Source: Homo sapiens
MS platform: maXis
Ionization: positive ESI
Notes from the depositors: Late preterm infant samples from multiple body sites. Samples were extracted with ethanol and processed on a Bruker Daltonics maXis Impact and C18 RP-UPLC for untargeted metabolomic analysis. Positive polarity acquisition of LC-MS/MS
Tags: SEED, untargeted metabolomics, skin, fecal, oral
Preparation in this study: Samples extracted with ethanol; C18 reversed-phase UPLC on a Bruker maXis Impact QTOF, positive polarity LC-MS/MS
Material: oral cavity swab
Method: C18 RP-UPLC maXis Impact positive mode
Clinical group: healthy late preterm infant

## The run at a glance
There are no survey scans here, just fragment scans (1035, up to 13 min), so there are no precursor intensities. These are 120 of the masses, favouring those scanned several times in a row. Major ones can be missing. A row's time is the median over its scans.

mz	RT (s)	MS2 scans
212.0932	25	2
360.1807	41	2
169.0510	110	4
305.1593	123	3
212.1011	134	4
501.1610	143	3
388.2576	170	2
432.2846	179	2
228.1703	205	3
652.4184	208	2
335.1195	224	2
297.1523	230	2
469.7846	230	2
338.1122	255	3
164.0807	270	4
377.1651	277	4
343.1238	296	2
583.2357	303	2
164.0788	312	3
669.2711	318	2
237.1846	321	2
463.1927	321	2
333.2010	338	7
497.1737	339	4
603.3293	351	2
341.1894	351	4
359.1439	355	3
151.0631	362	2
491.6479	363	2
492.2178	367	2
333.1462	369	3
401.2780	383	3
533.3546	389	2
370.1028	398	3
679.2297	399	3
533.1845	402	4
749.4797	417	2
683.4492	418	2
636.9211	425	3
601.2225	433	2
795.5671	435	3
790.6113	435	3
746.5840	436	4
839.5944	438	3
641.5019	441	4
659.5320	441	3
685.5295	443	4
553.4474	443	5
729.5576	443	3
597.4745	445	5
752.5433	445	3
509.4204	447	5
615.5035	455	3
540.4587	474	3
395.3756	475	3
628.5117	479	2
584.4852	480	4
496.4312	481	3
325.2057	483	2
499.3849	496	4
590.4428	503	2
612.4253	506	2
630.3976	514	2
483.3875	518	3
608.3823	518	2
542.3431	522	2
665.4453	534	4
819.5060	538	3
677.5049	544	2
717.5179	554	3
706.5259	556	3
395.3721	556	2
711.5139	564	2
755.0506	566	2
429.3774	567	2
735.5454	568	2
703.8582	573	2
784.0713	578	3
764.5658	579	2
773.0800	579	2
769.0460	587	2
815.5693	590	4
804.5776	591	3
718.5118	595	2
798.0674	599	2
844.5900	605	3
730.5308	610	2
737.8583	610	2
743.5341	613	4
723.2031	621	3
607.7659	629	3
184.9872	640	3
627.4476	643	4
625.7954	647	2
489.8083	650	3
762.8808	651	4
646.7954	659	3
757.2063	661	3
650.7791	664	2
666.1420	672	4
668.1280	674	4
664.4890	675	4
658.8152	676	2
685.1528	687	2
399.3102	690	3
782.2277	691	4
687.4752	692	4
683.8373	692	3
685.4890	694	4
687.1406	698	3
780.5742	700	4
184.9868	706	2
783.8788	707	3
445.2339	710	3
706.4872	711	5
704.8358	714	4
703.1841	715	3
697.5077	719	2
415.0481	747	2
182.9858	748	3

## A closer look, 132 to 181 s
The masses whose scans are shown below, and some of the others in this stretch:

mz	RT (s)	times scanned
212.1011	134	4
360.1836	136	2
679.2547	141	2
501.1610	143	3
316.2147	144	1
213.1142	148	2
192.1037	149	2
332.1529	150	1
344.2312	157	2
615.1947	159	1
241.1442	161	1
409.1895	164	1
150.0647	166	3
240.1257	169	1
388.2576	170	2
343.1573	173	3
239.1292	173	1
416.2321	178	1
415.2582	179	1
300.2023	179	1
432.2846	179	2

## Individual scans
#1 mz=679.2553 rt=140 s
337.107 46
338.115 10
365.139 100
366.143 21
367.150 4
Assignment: Ranked ion formulas (unconfirmed): C40H39O10+, score 0.13. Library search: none.

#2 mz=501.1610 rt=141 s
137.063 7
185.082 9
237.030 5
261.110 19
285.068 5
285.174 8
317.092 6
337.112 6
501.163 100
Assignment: [M+Na]+ of C20H30O13; a weak lead is Kelampayoside A, COc1cc(OC2OC(COC3OCC(O)(CO)C3O)C(O)C(O)C2O)cc(OC)c1OC or something close to it. This scan alone may not settle the call.
Fragment ions:
- 501.163 C20H30NaO13+ (precursor)
- 185.082 C9H13O4+

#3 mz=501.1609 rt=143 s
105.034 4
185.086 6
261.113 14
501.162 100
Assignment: [M+Na]+ of C20H30O13; a weak lead is Kelampayoside A, COc1cc(OC2OC(COC3OCC(O)(CO)C3O)C(O)C(O)C2O)cc(OC)c1OC or something close to it. This scan alone may not settle the call.
Fragment ions:
- 501.162 C20H30NaO13+ (precursor)
- 105.034 C7H5O+

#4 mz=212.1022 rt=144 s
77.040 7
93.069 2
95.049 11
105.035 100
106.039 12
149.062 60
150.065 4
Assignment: Tentatively 2-(2-Hydroxyethoxy)ethyl benzoate, O=C(OCCOCCO)c1ccccc1 (C11H14O4, [M+H]+). Likely class: Benzene and substituted derivatives. The selected precursor is its M+1 isotope peak.

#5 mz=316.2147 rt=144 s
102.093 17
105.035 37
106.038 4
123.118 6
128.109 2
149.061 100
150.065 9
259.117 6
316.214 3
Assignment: Likely formula C16H29NO5 ([M+H]+, ion C16H30NO5+). This scan alone may not settle the call.
Fragment ions:
- 316.214 C16H30NO5+ (precursor)
- 149.061 C9H9O2+
- 123.118 C9H15+
- 105.035 C7H5O+
- 102.093 C5H12NO+

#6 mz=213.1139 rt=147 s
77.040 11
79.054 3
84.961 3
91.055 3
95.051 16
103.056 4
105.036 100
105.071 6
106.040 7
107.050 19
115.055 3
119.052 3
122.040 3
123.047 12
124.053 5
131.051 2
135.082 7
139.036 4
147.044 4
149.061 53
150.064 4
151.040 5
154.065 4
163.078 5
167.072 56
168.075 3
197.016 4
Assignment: Likely formula C11H16O4 ([M+H]+, ion C11H17O4+).
Structure candidates for C11H16O4 [M+H]+, most likely first:
- 4-(3-hydroxypropyl)-2,6-dimethoxyphenol, COc1cc(CCCO)cc(OC)c1O 0.11
- 2-[2-hydroxyethoxy(phenyl)methoxy]ethanol, OCCOC(OCCO)c1ccccc1 0.04
- other 0.85
Fragment ions:
- 167.072 C9H11O3+ (C2H6O lost)
- 151.040 C8H7O3+
- 149.061 C9H9O2+
- 135.082 C9H11O+ (C2H6O3 lost)
- 107.050 C7H7O+
- 105.071 C8H9+
- 105.036 C7H5O+
- 103.056 C8H7+
- 95.051 C6H7O+
- 77.040 C6H5+

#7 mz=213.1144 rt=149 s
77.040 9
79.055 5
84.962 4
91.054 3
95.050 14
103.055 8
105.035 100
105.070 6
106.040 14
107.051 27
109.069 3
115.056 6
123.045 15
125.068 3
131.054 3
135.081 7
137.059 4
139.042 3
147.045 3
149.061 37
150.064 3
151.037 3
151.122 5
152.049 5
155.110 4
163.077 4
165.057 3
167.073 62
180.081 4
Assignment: Likely formula C11H16O4 ([M+H]+, ion C11H17O4+). This scan alone may not settle the call.
Structure candidates for C11H16O4 [M+H]+, most likely first:
- 4-(3-hydroxypropyl)-2,6-dimethoxyphenol, COc1cc(CCCO)cc(OC)c1O 0.10
- 2-[2-hydroxyethoxy(phenyl)methoxy]ethanol, OCCOC(OCCO)c1ccccc1 0.03
- other 0.87
Fragment ions:
- 163.077 C10H11O2+
- 149.061 C9H9O2+
- 135.081 C9H11O+ (C2H6O3 lost)
- 123.045 C7H7O2+ (C4H10O2 lost)
- 115.056 C9H7+
- 107.051 C7H7O+
- 105.070 C8H9+
- 105.035 C7H5O+
- 103.055 C8H7+
- 95.050 C6H7O+
- 79.055 C6H7+
- 77.040 C6H5+

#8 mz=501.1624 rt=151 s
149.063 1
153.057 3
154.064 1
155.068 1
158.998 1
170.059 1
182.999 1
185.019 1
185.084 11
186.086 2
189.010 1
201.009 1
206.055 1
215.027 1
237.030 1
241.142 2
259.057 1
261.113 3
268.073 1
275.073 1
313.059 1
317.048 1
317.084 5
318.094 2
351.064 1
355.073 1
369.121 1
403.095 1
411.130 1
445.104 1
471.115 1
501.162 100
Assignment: The ion is C20H30NaO13+. This scan alone may not settle the call.
Fragment ions:
- 501.162 C20H30NaO13+ (precursor)
- 471.115 C18H24NaO13+ (C2H6 lost)
- 313.059 C13H13O9+
- 261.113 C15H17O4+
- 259.057 C12H12NaO5+
- 185.019 C9H6NaO3+
- 155.068 C6H12NaO3+

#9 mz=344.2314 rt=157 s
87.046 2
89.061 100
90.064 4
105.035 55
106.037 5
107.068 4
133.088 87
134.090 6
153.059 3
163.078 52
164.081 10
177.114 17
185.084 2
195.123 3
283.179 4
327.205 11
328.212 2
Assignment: Likely heptaethylene glycol, OCCOCCOCCOCCOCCOCCOCCO (C14H30O8, [M+NH4]+). Likely class: Organooxygen compounds.
Structure candidates for C14H30O8 [M+NH4]+, most likely first:
- heptaethylene glycol, OCCOCCOCCOCCOCCOCCOCCO 0.88
- other 0.12
Fragment ions:
- 327.205 C14H31O8+ (NH3 lost)
- 177.114 C8H17O4+
- 133.088 C6H13O3+
- 105.035 C7H5O+
- 89.061 C4H9O2+

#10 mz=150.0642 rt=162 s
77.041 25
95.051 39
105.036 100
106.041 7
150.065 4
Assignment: Tentative composition C9H9O2+. The selected precursor is its M+1 isotope peak.

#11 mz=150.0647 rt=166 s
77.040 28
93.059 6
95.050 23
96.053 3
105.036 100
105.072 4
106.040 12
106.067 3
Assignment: Ranked ion formulas (unconfirmed): C7H8N3O+, score 0.59. The first would be C7H7N3O as [M+H]+. Assuming C7H8N3O+: fragment formulas: 95.050 C6H7O+, 77.040 C6H5+. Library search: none.

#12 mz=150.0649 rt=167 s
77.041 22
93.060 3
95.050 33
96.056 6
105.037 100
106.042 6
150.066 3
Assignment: Tentative composition C7H8N3O+. This scan alone may not settle the call. Some main peaks are unassigned, so the spectrum may be mixed.

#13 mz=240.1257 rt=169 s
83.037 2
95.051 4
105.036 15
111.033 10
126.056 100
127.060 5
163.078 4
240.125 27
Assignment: Likely formula C12H17NO4 ([M+H]+, ion C12H18NO4+).
Fragment ions:
- 240.125 C12H18NO4+ (precursor)
- 126.056 C6H8NO2+
- 105.036 C7H5O+

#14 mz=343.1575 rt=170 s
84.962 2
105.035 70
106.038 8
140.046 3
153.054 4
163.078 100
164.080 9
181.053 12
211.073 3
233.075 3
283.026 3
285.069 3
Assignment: Tentatively Di(propylene glycol) dibenzoate, CC(COCC(C)OC(=O)c1ccccc1)OC(=O)c1ccccc1 (C20H22O5, [M+H]+). Likely class: Benzene and substituted derivatives.
Structure candidates for C20H22O5 [M+H]+, most likely first:
- Di(propylene glycol) dibenzoate, CC(COCC(C)OC(=O)c1ccccc1)OC(=O)c1ccccc1 0.60
- 2-(2-benzoyloxypropoxy)propyl benzoate, CC(COC(=O)c1ccccc1)OCC(C)OC(=O)c1ccccc1 0.11
- 3-(3-benzoyloxypropoxy)propyl benzoate, O=C(OCCCOCCCOC(=O)c1ccccc1)c1ccccc1 0.10
- 2-(1-benzoyloxypropan-2-yloxy)propyl benzoate, CC(COC(=O)c1ccccc1)OC(C)COC(=O)c1ccccc1 0.09
- other 0.10
Fragment ions:
- 163.078 C10H11O2+
- 105.035 C7H5O+

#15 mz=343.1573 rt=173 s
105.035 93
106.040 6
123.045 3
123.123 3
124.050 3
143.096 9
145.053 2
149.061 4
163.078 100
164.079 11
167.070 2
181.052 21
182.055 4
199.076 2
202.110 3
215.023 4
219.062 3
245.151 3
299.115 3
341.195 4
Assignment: The ion is C20H23O5+. This scan alone may not settle the call.
Fragment ions:
- 181.052 C9H9O4+
- 105.035 C7H5O+

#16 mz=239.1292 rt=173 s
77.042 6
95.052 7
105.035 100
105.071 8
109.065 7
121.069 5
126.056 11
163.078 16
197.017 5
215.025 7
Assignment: Likely formula C13H18O4 ([M+H]+, ion C13H19O4+). Likely class: Benzene and substituted derivatives. This scan alone may not settle the call.
Structure candidates for C13H18O4 [M+H]+, most likely first:
- 1-(2-hydroxypropoxy)propan-2-yl benzoate, CC(O)COCC(C)OC(=O)c1ccccc1 0.11
- 3-(3-hydroxypropoxy)propyl benzoate, O=C(OCCCOCCCO)c1ccccc1 0.08
- 2-(2-hydroxypropoxy)propyl benzoate, CC(O)COC(C)COC(=O)c1ccccc1 0.07
- 1-(1-hydroxypropan-2-yloxy)propan-2-yl benzoate, CC(CO)OCC(C)OC(=O)c1ccccc1 0.05
- 2-(1-hydroxypropan-2-yloxy)propyl benzoate, CC(CO)OC(C)COC(=O)c1ccccc1 0.04
- other 0.65
Fragment ions:
- 109.065 C7H9O+
- 105.071 C8H9+
- 105.035 C7H5O+

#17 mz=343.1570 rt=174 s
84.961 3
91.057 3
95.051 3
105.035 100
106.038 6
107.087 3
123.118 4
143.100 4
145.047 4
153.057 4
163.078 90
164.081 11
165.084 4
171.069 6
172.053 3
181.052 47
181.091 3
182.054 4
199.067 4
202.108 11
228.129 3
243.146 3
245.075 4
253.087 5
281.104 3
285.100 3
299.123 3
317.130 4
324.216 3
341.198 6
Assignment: [M+H]+ of C20H22O5; a weak lead is Di(propylene glycol) dibenzoate, CC(COCC(C)OC(=O)c1ccccc1)OC(=O)c1ccccc1 or something close to it. This scan alone may not settle the call.
Structure candidates for C20H22O5 [M+H]+, most likely first:
- Di(propylene glycol) dibenzoate, CC(COCC(C)OC(=O)c1ccccc1)OC(=O)c1ccccc1 0.28
- 2-(2-benzoyloxypropoxy)propyl benzoate, CC(COC(=O)c1ccccc1)OCC(C)OC(=O)c1ccccc1 0.17
- 3-(3-benzoyloxypropoxy)propyl benzoate, O=C(OCCCOCCCOC(=O)c1ccccc1)c1ccccc1 0.09
- other 0.46
Fragment ions:
- 253.087 C16H13O3+ (C4H10O2 lost)
- 181.052 C9H9O4+
- 163.078 C10H11O2+
- 105.035 C7H5O+

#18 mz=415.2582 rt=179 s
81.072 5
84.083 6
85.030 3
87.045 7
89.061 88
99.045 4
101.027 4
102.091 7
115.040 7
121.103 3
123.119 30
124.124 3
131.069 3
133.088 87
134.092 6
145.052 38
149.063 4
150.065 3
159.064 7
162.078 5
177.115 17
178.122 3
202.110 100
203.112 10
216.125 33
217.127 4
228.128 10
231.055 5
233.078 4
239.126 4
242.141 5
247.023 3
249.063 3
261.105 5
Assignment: Tentative composition C18H39O10+. Some main peaks are unassigned, so the spectrum may be mixed.

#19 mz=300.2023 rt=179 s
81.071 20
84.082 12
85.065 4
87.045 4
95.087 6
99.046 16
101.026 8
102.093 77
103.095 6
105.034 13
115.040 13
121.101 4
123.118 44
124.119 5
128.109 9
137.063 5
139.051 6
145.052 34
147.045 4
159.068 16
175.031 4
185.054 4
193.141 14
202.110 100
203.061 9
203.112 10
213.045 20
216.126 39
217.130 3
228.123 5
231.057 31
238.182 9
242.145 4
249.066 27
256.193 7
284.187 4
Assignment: Small ions: 123.118 C9H15+, 99.046 C5H7O2+, 95.087 C7H11+, 84.082 C5H10N+, 81.071 C6H9+. No formula scored well. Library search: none.

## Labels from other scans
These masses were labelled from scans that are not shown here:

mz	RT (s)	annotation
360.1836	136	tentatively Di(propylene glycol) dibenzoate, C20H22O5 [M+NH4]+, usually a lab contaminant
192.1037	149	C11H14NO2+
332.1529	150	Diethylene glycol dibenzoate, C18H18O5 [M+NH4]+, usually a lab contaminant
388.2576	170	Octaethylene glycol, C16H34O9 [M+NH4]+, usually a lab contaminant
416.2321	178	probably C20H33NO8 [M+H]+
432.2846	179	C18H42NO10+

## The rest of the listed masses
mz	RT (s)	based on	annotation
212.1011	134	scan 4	perhaps an isotope peak of C11H15O4+
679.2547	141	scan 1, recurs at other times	unknown (perhaps background, or a peak's tail)
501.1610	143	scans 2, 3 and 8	tentatively Kelampayoside A or an isomer, C20H30O13 [M+Na]+
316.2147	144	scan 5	probably C16H29NO5 [M+H]+
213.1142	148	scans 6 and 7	probably C11H16O4 [M+H]+
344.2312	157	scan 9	likely heptaethylene glycol, C14H30O8 [M+NH4]+, usually a lab contaminant
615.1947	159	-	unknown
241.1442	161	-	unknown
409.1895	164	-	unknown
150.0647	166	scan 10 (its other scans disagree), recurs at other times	perhaps an isotope peak of C9H9O2+ (perhaps background, or a peak's tail)
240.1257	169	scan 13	probably C12H17NO4 [M+H]+
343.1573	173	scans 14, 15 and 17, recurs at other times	tentatively Di(propylene glycol) dibenzoate, C20H22O5 [M+H]+, usually a lab contaminant (perhaps background, or a peak's tail)
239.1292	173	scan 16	probably C13H18O4 [M+H]+
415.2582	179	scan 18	tentatively C18H39O10+ (the spectrum may be mixed)
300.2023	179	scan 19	unknown